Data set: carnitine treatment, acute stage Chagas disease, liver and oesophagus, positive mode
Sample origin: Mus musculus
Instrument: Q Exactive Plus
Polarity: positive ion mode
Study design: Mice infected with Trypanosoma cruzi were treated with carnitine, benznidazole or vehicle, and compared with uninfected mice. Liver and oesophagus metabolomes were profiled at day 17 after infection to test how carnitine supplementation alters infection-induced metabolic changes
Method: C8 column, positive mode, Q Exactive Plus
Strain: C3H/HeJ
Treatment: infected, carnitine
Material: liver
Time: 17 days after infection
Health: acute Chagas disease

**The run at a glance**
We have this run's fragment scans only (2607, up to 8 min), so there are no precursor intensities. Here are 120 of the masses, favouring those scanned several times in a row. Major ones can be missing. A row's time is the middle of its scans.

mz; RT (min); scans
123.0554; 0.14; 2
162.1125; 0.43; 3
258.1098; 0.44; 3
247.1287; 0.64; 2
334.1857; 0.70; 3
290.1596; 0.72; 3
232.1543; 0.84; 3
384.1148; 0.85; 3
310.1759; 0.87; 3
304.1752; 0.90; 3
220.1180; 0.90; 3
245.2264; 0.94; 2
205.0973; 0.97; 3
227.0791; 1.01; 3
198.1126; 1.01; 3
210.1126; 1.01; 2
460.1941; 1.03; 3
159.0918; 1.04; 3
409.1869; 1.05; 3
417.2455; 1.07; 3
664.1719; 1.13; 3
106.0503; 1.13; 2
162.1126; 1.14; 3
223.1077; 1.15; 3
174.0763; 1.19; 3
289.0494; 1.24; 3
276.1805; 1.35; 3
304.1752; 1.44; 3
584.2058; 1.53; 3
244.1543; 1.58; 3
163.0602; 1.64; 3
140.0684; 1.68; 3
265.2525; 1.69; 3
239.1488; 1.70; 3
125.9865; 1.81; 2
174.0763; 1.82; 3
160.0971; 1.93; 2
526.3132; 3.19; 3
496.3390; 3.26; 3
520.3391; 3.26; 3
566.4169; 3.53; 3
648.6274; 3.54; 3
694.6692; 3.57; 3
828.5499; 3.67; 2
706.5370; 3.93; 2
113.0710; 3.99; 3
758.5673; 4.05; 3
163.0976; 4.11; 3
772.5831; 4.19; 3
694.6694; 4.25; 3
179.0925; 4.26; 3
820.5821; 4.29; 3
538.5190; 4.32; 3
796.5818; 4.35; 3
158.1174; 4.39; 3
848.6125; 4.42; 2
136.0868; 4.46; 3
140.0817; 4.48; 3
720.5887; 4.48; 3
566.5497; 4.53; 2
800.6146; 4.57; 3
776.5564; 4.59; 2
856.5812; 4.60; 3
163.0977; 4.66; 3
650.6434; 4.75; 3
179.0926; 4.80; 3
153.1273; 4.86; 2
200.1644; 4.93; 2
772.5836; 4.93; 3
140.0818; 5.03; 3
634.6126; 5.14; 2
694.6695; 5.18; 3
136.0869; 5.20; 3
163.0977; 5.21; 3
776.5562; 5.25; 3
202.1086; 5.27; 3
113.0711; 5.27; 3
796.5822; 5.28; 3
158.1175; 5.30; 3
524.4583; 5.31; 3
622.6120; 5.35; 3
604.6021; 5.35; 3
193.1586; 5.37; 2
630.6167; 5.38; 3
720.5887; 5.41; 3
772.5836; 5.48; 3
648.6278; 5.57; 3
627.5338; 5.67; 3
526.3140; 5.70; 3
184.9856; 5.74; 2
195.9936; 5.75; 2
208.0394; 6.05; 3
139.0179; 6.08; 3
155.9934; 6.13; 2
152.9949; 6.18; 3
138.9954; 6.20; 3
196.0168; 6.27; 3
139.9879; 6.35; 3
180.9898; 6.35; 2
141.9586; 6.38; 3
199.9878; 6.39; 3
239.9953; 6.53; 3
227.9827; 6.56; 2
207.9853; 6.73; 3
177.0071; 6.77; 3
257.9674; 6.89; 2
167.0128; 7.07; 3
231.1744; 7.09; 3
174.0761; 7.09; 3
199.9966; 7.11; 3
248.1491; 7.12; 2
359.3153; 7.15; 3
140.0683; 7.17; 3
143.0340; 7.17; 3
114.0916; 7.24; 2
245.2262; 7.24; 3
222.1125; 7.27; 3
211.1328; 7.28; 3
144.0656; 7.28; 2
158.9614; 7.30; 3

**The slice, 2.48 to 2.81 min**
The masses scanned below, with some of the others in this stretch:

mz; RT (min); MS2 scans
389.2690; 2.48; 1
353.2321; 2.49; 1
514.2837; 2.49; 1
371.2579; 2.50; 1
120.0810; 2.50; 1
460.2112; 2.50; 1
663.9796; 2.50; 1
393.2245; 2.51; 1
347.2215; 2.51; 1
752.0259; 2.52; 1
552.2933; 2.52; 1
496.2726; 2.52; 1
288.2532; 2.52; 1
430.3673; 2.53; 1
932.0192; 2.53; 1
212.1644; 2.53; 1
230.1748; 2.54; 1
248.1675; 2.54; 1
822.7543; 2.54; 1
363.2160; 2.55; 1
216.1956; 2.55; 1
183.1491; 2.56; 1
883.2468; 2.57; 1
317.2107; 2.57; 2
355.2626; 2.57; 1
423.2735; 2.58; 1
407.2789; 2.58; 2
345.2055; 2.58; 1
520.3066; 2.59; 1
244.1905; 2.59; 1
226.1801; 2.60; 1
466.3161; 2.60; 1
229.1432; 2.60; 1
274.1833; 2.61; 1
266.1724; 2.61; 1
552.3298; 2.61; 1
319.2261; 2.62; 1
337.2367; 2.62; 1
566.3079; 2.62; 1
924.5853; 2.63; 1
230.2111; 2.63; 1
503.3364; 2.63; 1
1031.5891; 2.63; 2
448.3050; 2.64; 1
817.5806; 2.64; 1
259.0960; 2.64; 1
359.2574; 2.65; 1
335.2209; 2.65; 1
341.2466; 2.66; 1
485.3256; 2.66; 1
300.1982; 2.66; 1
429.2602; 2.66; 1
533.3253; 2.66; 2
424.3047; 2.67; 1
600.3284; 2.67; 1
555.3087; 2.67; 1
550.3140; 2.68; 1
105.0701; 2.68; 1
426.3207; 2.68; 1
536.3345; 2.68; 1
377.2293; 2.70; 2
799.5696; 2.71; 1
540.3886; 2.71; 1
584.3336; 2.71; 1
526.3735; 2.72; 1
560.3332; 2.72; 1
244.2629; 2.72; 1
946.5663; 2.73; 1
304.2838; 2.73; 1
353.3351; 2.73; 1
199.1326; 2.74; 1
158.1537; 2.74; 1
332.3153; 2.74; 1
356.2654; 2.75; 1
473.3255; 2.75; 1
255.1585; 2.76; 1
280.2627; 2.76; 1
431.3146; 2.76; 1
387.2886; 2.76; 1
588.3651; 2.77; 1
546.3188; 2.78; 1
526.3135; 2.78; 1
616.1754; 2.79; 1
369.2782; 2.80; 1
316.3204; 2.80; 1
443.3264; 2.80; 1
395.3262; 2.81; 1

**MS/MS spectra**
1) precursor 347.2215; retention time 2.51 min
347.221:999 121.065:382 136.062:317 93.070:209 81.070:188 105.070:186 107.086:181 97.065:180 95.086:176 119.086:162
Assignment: C21H31O4+; most likely C21H30O4 as [M+H]+. No structure assigned. Likely class: Steroids and steroid derivatives.
Peak formulas, by exact mass: 81.070: C6H9+; 93.070: C7H9+; 95.086: C7H11+; 97.065: C6H9O+; 105.070: C8H9+; 107.086: C8H11+; 119.086: C9H11+; 121.065: C8H9O+; 347.221: precursor

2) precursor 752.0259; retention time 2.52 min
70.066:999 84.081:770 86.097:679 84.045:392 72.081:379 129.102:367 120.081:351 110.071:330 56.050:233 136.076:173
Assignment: Small ions: 120.081 C8H10N+, 110.071 C5H8N3+, 86.097 C5H12N+, 84.081 C5H10N+, 84.045 C4H6NO+, 72.081 C4H10N+, 70.066 C4H8N+, 56.050 C3H6N+. Commonly read as 120.081 (phenylalanine immonium), 110.071 (histidine immonium), 86.097 (leucine or isoleucine immonium), though other structures fit.

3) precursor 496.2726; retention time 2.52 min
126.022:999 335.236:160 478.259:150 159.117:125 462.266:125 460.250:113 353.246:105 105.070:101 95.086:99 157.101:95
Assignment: The ion is C26H42NO6S+. Likely class: Steroids and steroid derivatives.
Peak formulas, by exact mass: 95.086: C7H11+; 105.070: C8H9+; 126.022: C2H8NO3S+; 157.101: C12H13+; 159.117: C12H15+; 335.236: C24H31O+

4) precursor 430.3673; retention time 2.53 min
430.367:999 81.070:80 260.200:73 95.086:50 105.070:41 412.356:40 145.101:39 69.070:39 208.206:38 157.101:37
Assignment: Level 4: C28H47NO2 | [M+H]+.
Peak formulas, by exact mass: 69.070: C5H9+; 81.070: C6H9+; 95.086: C7H11+; 105.070: C8H9+; 145.101: C11H13+; 157.101: C12H13+; 208.206: C14H26N+; 260.200: C17H26NO+; 412.356: C28H46NO+ (loss of H2O); 430.367: precursor

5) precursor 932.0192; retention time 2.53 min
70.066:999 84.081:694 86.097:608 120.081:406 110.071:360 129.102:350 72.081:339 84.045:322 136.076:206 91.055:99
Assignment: Small ions: 120.081 C8H10N+, 110.071 C5H8N3+, 91.055 C7H7+, 86.097 C5H12N+, 84.081 C5H10N+, 84.045 C4H6NO+, 72.081 C4H10N+, 70.066 C4H8N+. Commonly read as 120.081 (phenylalanine immonium), 110.071 (histidine immonium), 86.097 (leucine or isoleucine immonium), though other structures fit.

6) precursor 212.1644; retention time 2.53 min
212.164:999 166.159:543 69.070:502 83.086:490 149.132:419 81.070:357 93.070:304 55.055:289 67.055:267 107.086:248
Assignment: Level 3: related to the [M+H-H2O]+ ion of Dodecanedioic acid, O=C(O)CCCCCCCCCCC(=O)O, with +HN -O (-0.9840 Da). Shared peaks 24, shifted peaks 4. Ion formula C12H22NO2+. Likely change: O replaced by NH (such as acid to amide). Treat the relationship as a lead only.
Peak formulas, by exact mass: 55.055: C4H7+; 67.055: C5H7+; 69.070: C5H9+; 81.070: C6H9+; 83.086: C6H11+; 93.070: C7H9+; 107.086: C8H11+; 149.132: C11H17+ (loss of CH5NO2); 166.159: C11H20N+ (loss of CH2O2); 212.164: precursor

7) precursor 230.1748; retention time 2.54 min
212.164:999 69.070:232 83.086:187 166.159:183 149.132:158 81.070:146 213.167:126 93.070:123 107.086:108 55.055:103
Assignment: C12H24NO3+; most likely C12H23NO3 as [M+H]+. No structure assigned. Likely class: Fatty Acyls.
Peak formulas, by exact mass: 55.055: C4H7+; 69.070: C5H9+; 81.070: C6H9+; 83.086: C6H11+; 93.070: C7H9+; 107.086: C8H11+; 149.132: C11H17+; 166.159: C11H20N+ (loss of CH2O2 + H2O); 212.164: C12H22NO2+ (loss of H2O)
Chance of each structure for C12H23NO3 [M+H]+: 0.21 12-amino-12-oxododecanoic acid, NC(=O)CCCCCCCCCCC(=O)O (in silico); 0.79 something else

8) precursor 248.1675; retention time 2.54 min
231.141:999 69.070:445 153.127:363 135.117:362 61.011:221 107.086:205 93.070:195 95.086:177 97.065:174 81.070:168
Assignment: The ion is C12H26NO2S+.
Peak formulas, by exact mass: 61.011: C2H5S+; 69.070: C5H9+; 81.070: C6H9+; 93.070: C7H9+; 95.086: C7H11+; 97.065: C6H9O+; 107.086: C8H11+; 135.117: C10H15+; 153.127: C10H17O+; 231.141: C12H23O2S+ (loss of NH3)

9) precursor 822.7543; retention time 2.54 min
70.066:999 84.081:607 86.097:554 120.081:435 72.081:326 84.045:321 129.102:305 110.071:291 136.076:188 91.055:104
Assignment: Small ions: 120.081 C8H10N+, 110.071 C5H8N3+, 91.055 C7H7+, 86.097 C5H12N+, 84.081 C5H10N+, 84.045 C4H6NO+, 72.081 C4H10N+, 70.066 C4H8N+. Commonly read as 120.081 (phenylalanine immonium), 110.071 (histidine immonium), 86.097 (leucine or isoleucine immonium), though other structures fit.

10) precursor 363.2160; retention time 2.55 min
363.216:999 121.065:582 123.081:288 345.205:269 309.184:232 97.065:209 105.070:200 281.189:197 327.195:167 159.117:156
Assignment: C21H31O5+; most likely C21H30O5 as [M+H]+. No structure assigned. Likely class: Steroids and steroid derivatives.
Peak formulas, by exact mass: 97.065: C6H9O+; 105.070: C8H9+; 121.065: C8H9O+; 123.081: C8H11O+; 159.117: C12H15+; 281.189: C20H25O+; 309.184: C21H25O2+ (loss of 3 H2O); 327.195: C21H27O3+ (loss of 2 H2O); 345.205: C21H29O4+ (loss of H2O); 363.216: precursor
Chance of each structure for C21H30O5 [M+H]+: 0.13 Hydrocortisone, CC12CCC(=O)C=C1CCC1C2C(O)CC2(C)C1CCC2(O)C(=O)CO; 0.07 6-Hydroxycorticosterone, CC12CCC(=O)C=C1C(O)CC1C2C(O)CC2(C)C(C(=O)CO)CCC12; 0.06 CC12CCC(=O)C=C1CCC1C2C(O)CC2(C=O)C(C(O)CO)CCC12; 0.05 CC12CCC(=O)C=C1CCC1C2C(O)CC2(C)C(C(=O)C(O)O)CCC12; 0.69 something else

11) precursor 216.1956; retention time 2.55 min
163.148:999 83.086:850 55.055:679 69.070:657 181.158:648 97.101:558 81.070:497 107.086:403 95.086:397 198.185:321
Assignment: The ion is C12H26NO2+. Likely class: Fatty Acyls.
Peak formulas, by exact mass: 55.055: C4H7+; 69.070: C5H9+; 81.070: C6H9+; 83.086: C6H11+; 95.086: C7H11+; 97.101: C7H13+; 107.086: C8H11+; 163.148: C12H19+ (loss of 2 H2O + NH3); 181.158: C12H21O+ (loss of H2O + NH3); 198.185: C12H24NO+ (loss of H2O)

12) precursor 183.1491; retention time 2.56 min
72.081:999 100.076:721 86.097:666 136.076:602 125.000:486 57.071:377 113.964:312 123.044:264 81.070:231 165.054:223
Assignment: The ion is C10H19N2O+.
Peak formulas, by exact mass: 57.071: C4H9+; 72.081: C4H10N+; 81.070: C6H9+; 86.097: C5H12N+ (loss of C5H7NO); 100.076: C5H10NO+ (loss of C5H9N)

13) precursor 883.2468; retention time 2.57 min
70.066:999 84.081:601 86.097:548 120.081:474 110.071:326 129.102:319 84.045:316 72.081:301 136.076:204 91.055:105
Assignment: Small ions: 120.081 C8H10N+, 110.071 C5H8N3+, 91.055 C7H7+, 86.097 C5H12N+, 84.081 C5H10N+, 84.045 C4H6NO+, 72.081 C4H10N+, 70.066 C4H8N+. Commonly read as 120.081 (phenylalanine immonium), 110.071 (histidine immonium), 86.097 (leucine or isoleucine immonium), though other structures fit.

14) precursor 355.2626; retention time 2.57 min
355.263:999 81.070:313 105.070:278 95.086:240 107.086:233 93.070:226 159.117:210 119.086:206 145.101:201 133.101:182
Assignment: The ion is C24H35O2+. Likely class: Steroids and steroid derivatives.
Peak formulas, by exact mass: 81.070: C6H9+; 93.070: C7H9+; 95.086: C7H11+; 105.070: C8H9+; 107.086: C8H11+; 119.086: C9H11+; 133.101: C10H13+; 145.101: C11H13+; 159.117: C12H15+; 355.263: precursor

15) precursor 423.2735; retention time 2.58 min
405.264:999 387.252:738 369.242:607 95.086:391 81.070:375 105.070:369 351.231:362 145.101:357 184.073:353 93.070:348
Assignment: Mass differences fit H2O to 405.264, 2 H2O to 387.252, 3 H2O to 369.242. Small ions: 145.101 C11H13+, 105.070 C8H9+, 95.086 C7H11+, 93.070 C7H9+, 81.070 C6H9+.

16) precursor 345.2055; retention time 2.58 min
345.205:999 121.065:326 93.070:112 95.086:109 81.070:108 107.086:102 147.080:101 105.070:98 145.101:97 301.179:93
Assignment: Appears at about the same time as scan 10, and the two masses fit one molecule, C21H30O5, as [M+H]+ there and [M+H-H2O]+ here. The ion is then C21H29O4+.
Peak formulas, by exact mass: 81.070: C6H9+; 93.070: C7H9+; 95.086: C7H11+; 105.070: C8H9+; 107.086: C8H11+; 121.065: C8H9O+; 145.101: C11H13+; 147.080: C10H11O+; 301.179: C19H25O3+ (loss of C2H4O); 345.205: precursor

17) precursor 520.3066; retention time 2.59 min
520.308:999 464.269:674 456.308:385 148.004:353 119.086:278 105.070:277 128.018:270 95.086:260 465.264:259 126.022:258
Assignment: Small ions: 119.086 C9H11+, 105.070 C8H9+, 95.086 C7H11+.

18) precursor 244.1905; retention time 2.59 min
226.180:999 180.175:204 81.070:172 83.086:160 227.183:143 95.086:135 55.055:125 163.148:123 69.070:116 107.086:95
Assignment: C13H26NO3+; most likely C13H25NO3 as [M+H]+. No structure assigned.
Peak formulas, by exact mass: 55.055: C4H7+; 69.070: C5H9+; 81.070: C6H9+; 83.086: C6H11+; 95.086: C7H11+; 107.086: C8H11+; 163.148: C12H19+; 180.175: C12H22N+ (loss of CH2O2 + H2O); 226.180: C13H24NO2+ (loss of H2O)
Chance of each structure for C13H25NO3 [M+H]+: 0.21 13-amino-13-oxotridecanoic acid, NC(=O)CCCCCCCCCCCC(=O)O (in silico); 0.79 something else

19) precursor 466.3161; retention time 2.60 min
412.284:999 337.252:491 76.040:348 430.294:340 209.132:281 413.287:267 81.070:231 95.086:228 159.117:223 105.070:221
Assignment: Level 2: glycocholic acid | C26H43NO6 | [M+H]+ | CC(CCC(=O)NCC(=O)O)C1CCC2C3C(O)CC4CC(O)CCC4(C)C3CC(O)C12C.
Peak formulas, by exact mass: 76.040: C2H6NO2+; 81.070: C6H9+; 95.086: C7H11+; 105.070: C8H9+; 159.117: C12H15+; 209.132: C16H17+; 337.252: C24H33O+; 412.284: C26H38NO3+ (loss of 3 H2O); 430.294: C26H40NO4+ (loss of 2 H2O)

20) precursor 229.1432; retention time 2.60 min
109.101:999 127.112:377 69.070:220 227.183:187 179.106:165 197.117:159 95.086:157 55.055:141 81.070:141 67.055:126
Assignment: C12H21O4+; most likely C12H20O4 as [M+H]+. No structure assigned. Likely class: Keto acids and derivatives.
Peak formulas, by exact mass: 55.055: C4H7+; 67.055: C5H7+; 69.070: C5H9+; 81.070: C6H9+; 95.086: C7H11+; 109.101: C8H13+; 127.112: C8H15O+; 179.106: C11H15O2+; 197.117: C11H17O3+ (loss of CH4O)

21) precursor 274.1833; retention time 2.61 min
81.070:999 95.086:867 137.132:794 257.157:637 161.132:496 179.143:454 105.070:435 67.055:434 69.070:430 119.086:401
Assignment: The ion is C14H28NO2S+.
Peak formulas, by exact mass: 67.055: C5H7+; 69.070: C5H9+; 81.070: C6H9+; 95.086: C7H11+; 105.070: C8H9+; 119.086: C9H11+; 137.132: C10H17+; 161.132: C12H17+; 179.143: C12H19O+; 257.157: C14H25O2S+ (loss of NH3)

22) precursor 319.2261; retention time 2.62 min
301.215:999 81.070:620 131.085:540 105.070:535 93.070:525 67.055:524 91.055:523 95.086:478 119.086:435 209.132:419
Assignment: The ion is C20H31O3+.
Peak formulas, by exact mass: 67.055: C5H7+; 81.070: C6H9+; 91.055: C7H7+; 93.070: C7H9+; 95.086: C7H11+; 105.070: C8H9+; 119.086: C9H11+; 131.085: C10H11+; 301.215: C20H29O2+ (loss of H2O)

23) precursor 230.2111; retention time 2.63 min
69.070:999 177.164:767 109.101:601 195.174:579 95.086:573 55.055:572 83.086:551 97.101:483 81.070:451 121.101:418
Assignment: The ion is C13H28NO2+. Likely class: Fatty Acyls.
Peak formulas, by exact mass: 55.055: C4H7+; 69.070: C5H9+; 81.070: C6H9+; 83.086: C6H11+; 95.086: C7H11+; 97.101: C7H13+; 109.101: C8H13+; 121.101: C9H13+; 177.164: C13H21+ (loss of 2 H2O + NH3); 195.174: C13H23O+ (loss of H2O + NH3)

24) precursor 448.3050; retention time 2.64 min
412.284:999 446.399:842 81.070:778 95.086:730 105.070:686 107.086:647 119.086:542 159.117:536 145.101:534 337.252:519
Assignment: The ion is C26H42NO5+.
Peak formulas, by exact mass: 81.070: C6H9+; 95.086: C7H11+; 105.070: C8H9+; 107.086: C8H11+; 119.086: C9H11+; 145.101: C11H13+; 159.117: C12H15+; 337.252: C24H33O+; 412.284: C26H38NO3+ (loss of 2 H2O)

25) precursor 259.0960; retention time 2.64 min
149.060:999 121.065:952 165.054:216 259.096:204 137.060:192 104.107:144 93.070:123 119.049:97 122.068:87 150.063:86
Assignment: The ion is C15H15O4+. Likely class: Stilbenes.
Peak formulas, by exact mass: 93.070: C7H9+; 119.049: C8H7O+; 121.065: C8H9O+; 137.060: C8H9O2+; 149.060: C9H9O2+; 165.054: C9H9O3+ (loss of C6H6O); 259.096: precursor

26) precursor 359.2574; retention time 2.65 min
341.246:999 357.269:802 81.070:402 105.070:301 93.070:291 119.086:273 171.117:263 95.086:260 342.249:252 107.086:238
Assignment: The ion is C23H35O3+.
Peak formulas, by exact mass: 81.070: C6H9+; 93.070: C7H9+; 95.086: C7H11+; 105.070: C8H9+; 107.086: C8H11+; 119.086: C9H11+; 171.117: C13H15+; 341.246: C23H33O2+ (loss of H2O)

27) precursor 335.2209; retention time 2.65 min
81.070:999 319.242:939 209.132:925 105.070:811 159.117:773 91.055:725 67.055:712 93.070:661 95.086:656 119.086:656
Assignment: Small ions: 159.117 C12H15+, 119.086 C9H11+, 105.070 C8H9+, 95.086 C7H11+, 93.070 C7H9+, 91.055 C7H7+, 81.070 C6H9+, 67.055 C5H7+. Commonly read as 91.055 (benzyl or tropylium), though other structures fit.

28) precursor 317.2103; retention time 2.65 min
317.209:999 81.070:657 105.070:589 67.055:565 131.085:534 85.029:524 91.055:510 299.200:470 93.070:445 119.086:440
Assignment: C20H28O3, [M+H]+: 9-hydroxy-1,4a-dimethyl-7-propan-2-yl-2,3,4,9,10,10a-hexahydrophenanthrene-1-carboxylic acid or an isomer (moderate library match). CC(C)c1ccc2c(c1)C(O)CC1C(C)(C(=O)O)CCCC21C Could also be 7-ethenyl-1,4a,7-trimethyl-6-oxo-2,3,4,8,8a,9,10,10a-octahydrophenanthrene-1-carboxylic acid (C=CC1(C)CC2CCC3C(C)(C(=O)O)CCCC3(C)C2=CC1=O).
Peak formulas, by exact mass: 67.055: C5H7+; 81.070: C6H9+; 91.055: C7H7+; 93.070: C7H9+; 105.070: C8H9+; 119.086: C9H11+; 131.085: C10H11+; 317.209: precursor

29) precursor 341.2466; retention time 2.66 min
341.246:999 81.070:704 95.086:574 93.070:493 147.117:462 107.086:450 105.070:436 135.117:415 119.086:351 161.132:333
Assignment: The ion is C23H33O2+.
Peak formulas, by exact mass: 81.070: C6H9+; 93.070: C7H9+; 95.086: C7H11+; 105.070: C8H9+; 107.086: C8H11+; 119.086: C9H11+; 135.117: C10H15+; 147.117: C11H15+; 161.132: C12H17+; 341.246: precursor

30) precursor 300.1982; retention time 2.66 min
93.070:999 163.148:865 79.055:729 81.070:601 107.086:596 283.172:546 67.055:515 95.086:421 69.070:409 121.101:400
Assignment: The ion is C16H30NO2S+.
Peak formulas, by exact mass: 67.055: C5H7+; 69.070: C5H9+; 79.055: C6H7+; 81.070: C6H9+; 93.070: C7H9+; 95.086: C7H11+; 107.086: C8H11+; 121.101: C9H13+; 163.148: C12H19+; 283.172: C16H27O2S+ (loss of NH3)

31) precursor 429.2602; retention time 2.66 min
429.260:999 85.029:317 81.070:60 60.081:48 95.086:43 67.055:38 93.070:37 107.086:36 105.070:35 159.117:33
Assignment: C24H38NaO5+; most likely C24H38O5 as [M+Na]+. No structure assigned. This scan alone may not settle the call.
Peak formulas, by exact mass: 67.055: C5H7+; 81.070: C6H9+; 85.029: C4H5O2+; 93.070: C7H9+; 95.086: C7H11+; 105.070: C8H9+; 107.086: C8H11+; 159.117: C12H15+; 429.260: precursor

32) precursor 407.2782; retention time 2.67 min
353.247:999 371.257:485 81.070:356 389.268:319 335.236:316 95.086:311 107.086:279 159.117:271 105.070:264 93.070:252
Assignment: Elutes with scan 31, and the two masses fit one molecule, C24H38O5, as [M+Na]+ there and [M+H]+ here. That would make the ion C24H39O5+.
Peak formulas, by exact mass: 81.070: C6H9+; 93.070: C7H9+; 95.086: C7H11+; 105.070: C8H9+; 107.086: C8H11+; 159.117: C12H15+; 335.236: C24H31O+; 353.247: C24H33O2+ (loss of 3 H2O); 371.257: C24H35O3+ (loss of 2 H2O); 389.268: C24H37O4+ (loss of H2O)
Chance of each structure for C24H38O5 [M+H]+: 0.05 CC(CCC(=O)O)C1CCC2C3C(=O)C(O)C4CC(O)CCC4(C)C3CCC12C; 0.04 3alpha,12beta-Dihydroxy-11-oxo-5beta-cholan-24-oic Acid, CC(CCC(=O)O)C1CCC2C3CCC4CC(O)CCC4(C)C3C(=O)C(O)C12C; 0.03 CC(CCC(=O)O)C1CCC2C3C(=O)CC4CC(O)CCC4(C)C3C(O)CC12C; 0.03 CC12CCC(O)CC1C(=O)CC1C2CCC2(C)C(C(CO)CCC(=O)O)CCC12 (in silico); 0.85 something else

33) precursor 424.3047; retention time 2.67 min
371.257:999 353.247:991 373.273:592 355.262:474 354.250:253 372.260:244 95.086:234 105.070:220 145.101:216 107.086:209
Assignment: Comes out with scan 31, and the two masses fit one molecule, C24H38O5, as [M+Na]+ there and [M+NH4]+ here. The ion is then C24H42NO5+.
Peak formulas, by exact mass: 95.086: C7H11+; 105.070: C8H9+; 107.086: C8H11+; 145.101: C11H13+; 353.247: C24H33O2+; 371.257: C24H35O3+ (loss of 2 H2O + NH3)

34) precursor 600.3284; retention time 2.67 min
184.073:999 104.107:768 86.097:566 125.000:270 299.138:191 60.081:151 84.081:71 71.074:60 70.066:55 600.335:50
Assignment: C30H51NO9P+; most likely C30H50NO9P as [M+H]+. No structure assigned. Likely class: Glycerophospholipids.
Peak formulas, by exact mass: 60.081: C3H10N+; 70.066: C4H8N+; 84.081: C5H10N+; 86.097: C5H12N+; 104.107: C5H14NO+; 125.000: C2H6O4P+; 184.073: C5H15NO4P+; 299.138: C14H21NO6+•; 600.335: precursor

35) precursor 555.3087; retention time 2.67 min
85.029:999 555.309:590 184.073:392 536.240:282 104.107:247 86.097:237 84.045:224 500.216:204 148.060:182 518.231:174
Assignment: Small ions: 104.107 C5H14NO+, 86.097 C5H12N+, 85.029 C4H5O2+, 84.045 C4H6NO+. Commonly read as 104.107 (choline), 84.045 (glutamate or glutamine fragment), though other structures fit.

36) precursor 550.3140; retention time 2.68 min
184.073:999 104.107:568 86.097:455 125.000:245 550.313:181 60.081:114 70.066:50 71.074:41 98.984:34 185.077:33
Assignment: The ion is C26H49NO9P+. Likely class: Glycerophospholipids.
Peak formulas, by exact mass: 60.081: C3H10N+; 70.066: C4H8N+; 86.097: C5H12N+; 104.107: C5H14NO+; 125.000: C2H6O4P+; 184.073: C5H15NO4P+; 550.313: precursor

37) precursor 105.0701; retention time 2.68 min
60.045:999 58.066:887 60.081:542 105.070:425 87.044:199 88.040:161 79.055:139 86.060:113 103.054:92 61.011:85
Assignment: Tentative composition C8H9+. This scan alone may not settle the call.

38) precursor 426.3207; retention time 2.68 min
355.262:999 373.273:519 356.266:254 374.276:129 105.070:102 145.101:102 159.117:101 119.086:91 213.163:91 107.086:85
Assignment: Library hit: cholic acid; C24H40O5; [M+NH4]+; CC(CCC(=O)O)C1CCC2C3C(O)CC4CC(O)CCC4(C)C3CC(O)C12C. Compound class: Lipids and lipid-like molecules > Steroids and steroid derivatives.
Peak formulas, by exact mass: 105.070: C8H9+; 107.086: C8H11+; 119.086: C9H11+; 145.101: C11H13+; 159.117: C12H15+; 213.163: C16H21+; 355.262: C24H35O2+; 373.273: C24H37O3+ (loss of 2 H2O + NH3)

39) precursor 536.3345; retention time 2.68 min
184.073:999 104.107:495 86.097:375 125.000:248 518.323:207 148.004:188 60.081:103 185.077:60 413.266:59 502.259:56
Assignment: C26H51NO8P+; most likely C26H50NO8P as [M+H]+. No structure assigned. Likely class: Glycerophospholipids.
Peak formulas, by exact mass: 60.081: C3H10N+; 86.097: C5H12N+; 104.107: C5H14NO+; 125.000: C2H6O4P+; 184.073: C5H15NO4P+; 413.266: C19H42O7P+; 518.323: C26H49NO7P+ (loss of H2O)

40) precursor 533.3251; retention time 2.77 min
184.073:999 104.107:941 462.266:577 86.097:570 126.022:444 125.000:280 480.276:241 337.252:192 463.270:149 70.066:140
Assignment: Tentative formulas, best first: C26H49N2O7S+ 0.54. If C26H49N2O7S+: fragments: 480.276 C26H42NO5S+, 462.266 C26H40NO4S+, 126.022 C2H8NO3S+, 104.107 C5H14NO+, 86.097 C5H12N+, 70.066 C4H8N+.

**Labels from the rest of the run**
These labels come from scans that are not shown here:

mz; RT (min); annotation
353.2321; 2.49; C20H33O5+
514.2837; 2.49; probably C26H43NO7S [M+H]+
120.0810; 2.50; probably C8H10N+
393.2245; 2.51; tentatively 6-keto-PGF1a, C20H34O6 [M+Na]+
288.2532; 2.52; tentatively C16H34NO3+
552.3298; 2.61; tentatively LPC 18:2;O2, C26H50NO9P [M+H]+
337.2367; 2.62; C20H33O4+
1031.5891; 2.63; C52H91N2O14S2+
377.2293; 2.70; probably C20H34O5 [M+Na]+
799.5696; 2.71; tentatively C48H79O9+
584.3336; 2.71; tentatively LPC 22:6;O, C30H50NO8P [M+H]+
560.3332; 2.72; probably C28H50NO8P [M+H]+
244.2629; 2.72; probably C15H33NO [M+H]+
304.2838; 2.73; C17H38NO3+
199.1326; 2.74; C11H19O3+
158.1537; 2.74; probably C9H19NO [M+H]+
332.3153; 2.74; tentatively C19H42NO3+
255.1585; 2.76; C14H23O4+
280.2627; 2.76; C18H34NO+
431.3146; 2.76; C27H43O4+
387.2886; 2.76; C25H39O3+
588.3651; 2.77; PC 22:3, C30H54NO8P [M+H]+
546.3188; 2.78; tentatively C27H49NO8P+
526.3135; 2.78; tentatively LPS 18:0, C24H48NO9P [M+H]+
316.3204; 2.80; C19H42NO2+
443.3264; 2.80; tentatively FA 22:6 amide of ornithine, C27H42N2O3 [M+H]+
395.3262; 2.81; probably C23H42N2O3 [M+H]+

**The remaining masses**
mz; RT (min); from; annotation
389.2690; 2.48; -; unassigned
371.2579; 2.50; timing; probably [M+H-2H2O]+ of the molecule that gives 407.2789 (C24H38O5)
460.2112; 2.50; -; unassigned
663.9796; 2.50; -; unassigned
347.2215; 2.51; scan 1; probably C21H30O4 [M+H]+
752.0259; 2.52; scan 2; unassigned
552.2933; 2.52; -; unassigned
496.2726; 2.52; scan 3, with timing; probably [M+H-H2O]+ of the molecule that gives 514.2837 (C26H43NO7S)
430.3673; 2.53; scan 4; probably C28H47NO2 [M+H]+
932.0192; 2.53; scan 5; unassigned
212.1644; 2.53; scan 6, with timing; probably [M+H-H2O]+ of the molecule that gives 230.1748 (C12H23NO3)
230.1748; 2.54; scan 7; probably C12H23NO3 [M+H]+
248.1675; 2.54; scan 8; C12H26NO2S+
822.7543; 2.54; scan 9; unassigned
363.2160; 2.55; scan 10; probably C21H30O5 [M+H]+
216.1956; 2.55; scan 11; C12H26NO2+
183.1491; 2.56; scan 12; C10H19N2O+
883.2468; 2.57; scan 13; unassigned
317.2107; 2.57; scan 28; tentatively 9-hydroxy-1,4a-dimethyl-7-propan-2-yl-2,3,4,9,10,10a-hexahydrophenanthrene-1-carboxylic acid or an isomer, C20H28O3 [M+H]+
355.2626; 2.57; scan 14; C24H35O2+
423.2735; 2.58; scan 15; unassigned
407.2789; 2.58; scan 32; probably C24H38O5 [M+H]+
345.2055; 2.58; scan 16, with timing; probably [M+H-H2O]+ of the molecule that gives 363.2160 (C21H30O5)
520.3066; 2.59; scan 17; unassigned
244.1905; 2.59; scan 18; probably C13H25NO3 [M+H]+
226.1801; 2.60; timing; probably [M+H-H2O]+ of the molecule that gives 244.1905 (C13H25NO3)
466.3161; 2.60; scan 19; putatively glycocholic acid, C26H43NO6 [M+H]+
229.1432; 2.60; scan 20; probably C12H20O4 [M+H]+
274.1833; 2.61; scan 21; C14H28NO2S+
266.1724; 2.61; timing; probably [M+Na]+ of the molecule that gives 244.1905 (C13H25NO3)
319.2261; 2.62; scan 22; C20H31O3+
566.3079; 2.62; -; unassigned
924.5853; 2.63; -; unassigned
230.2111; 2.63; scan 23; C13H28NO2+
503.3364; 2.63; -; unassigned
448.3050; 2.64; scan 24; C26H42NO5+
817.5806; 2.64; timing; probably [2M+H]+ of the molecule that gives 426.3207 (putatively cholic acid)
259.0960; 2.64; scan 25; C15H15O4+
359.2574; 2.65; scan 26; C23H35O3+
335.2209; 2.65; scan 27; unassigned
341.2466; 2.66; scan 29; C23H33O2+
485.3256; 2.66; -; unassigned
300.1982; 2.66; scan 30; C16H30NO2S+
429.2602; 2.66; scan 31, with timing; probably [M+Na]+ of the molecule that gives 407.2789 (C24H38O5)
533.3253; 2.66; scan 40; unassigned
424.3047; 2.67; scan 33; C24H42NO5+
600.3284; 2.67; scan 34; probably C30H50NO9P [M+H]+
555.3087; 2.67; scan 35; unassigned
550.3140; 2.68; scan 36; C26H49NO9P+
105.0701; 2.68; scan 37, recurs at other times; tentatively C8H9+ (perhaps background, or a peak's tail)
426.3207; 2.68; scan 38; putatively cholic acid, C24H40O5 [M+NH4]+
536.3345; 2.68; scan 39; probably C26H50NO8P [M+H]+
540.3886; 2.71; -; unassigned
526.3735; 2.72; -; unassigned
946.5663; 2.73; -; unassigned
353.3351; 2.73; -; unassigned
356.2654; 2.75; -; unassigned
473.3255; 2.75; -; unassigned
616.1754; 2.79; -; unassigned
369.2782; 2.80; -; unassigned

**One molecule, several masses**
- At 2.49 min, 2 masses probably come from one molecule, C26H43NO7S: 514.2837 [M+H]+ and 496.2726 [M+H-H2O]+.
- At 2.54 min, 2 masses probably come from one molecule, C12H23NO3: 230.1748 [M+H]+ and 212.1644 [M+H-H2O]+.
- At 2.55 min, 2 masses probably come from one molecule, C21H30O5: 363.2160 [M+H]+ and 345.2055 [M+H-H2O]+.
- At 2.58 min, 3 masses probably come from one molecule, C24H38O5: 407.2789 [M+H]+, 429.2602 [M+Na]+ and 371.2579 [M+H-2H2O]+.
- At 2.59 min, 3 masses probably come from one molecule, C13H25NO3: 244.1905 [M+H]+, 266.1724 [M+Na]+ and 226.1801 [M+H-H2O]+.
- At 2.68 min, 2 masses probably come from one molecule, putatively cholic acid (C24H40O5): 426.3207 [M+NH4]+ and 817.5806 [2M+H]+.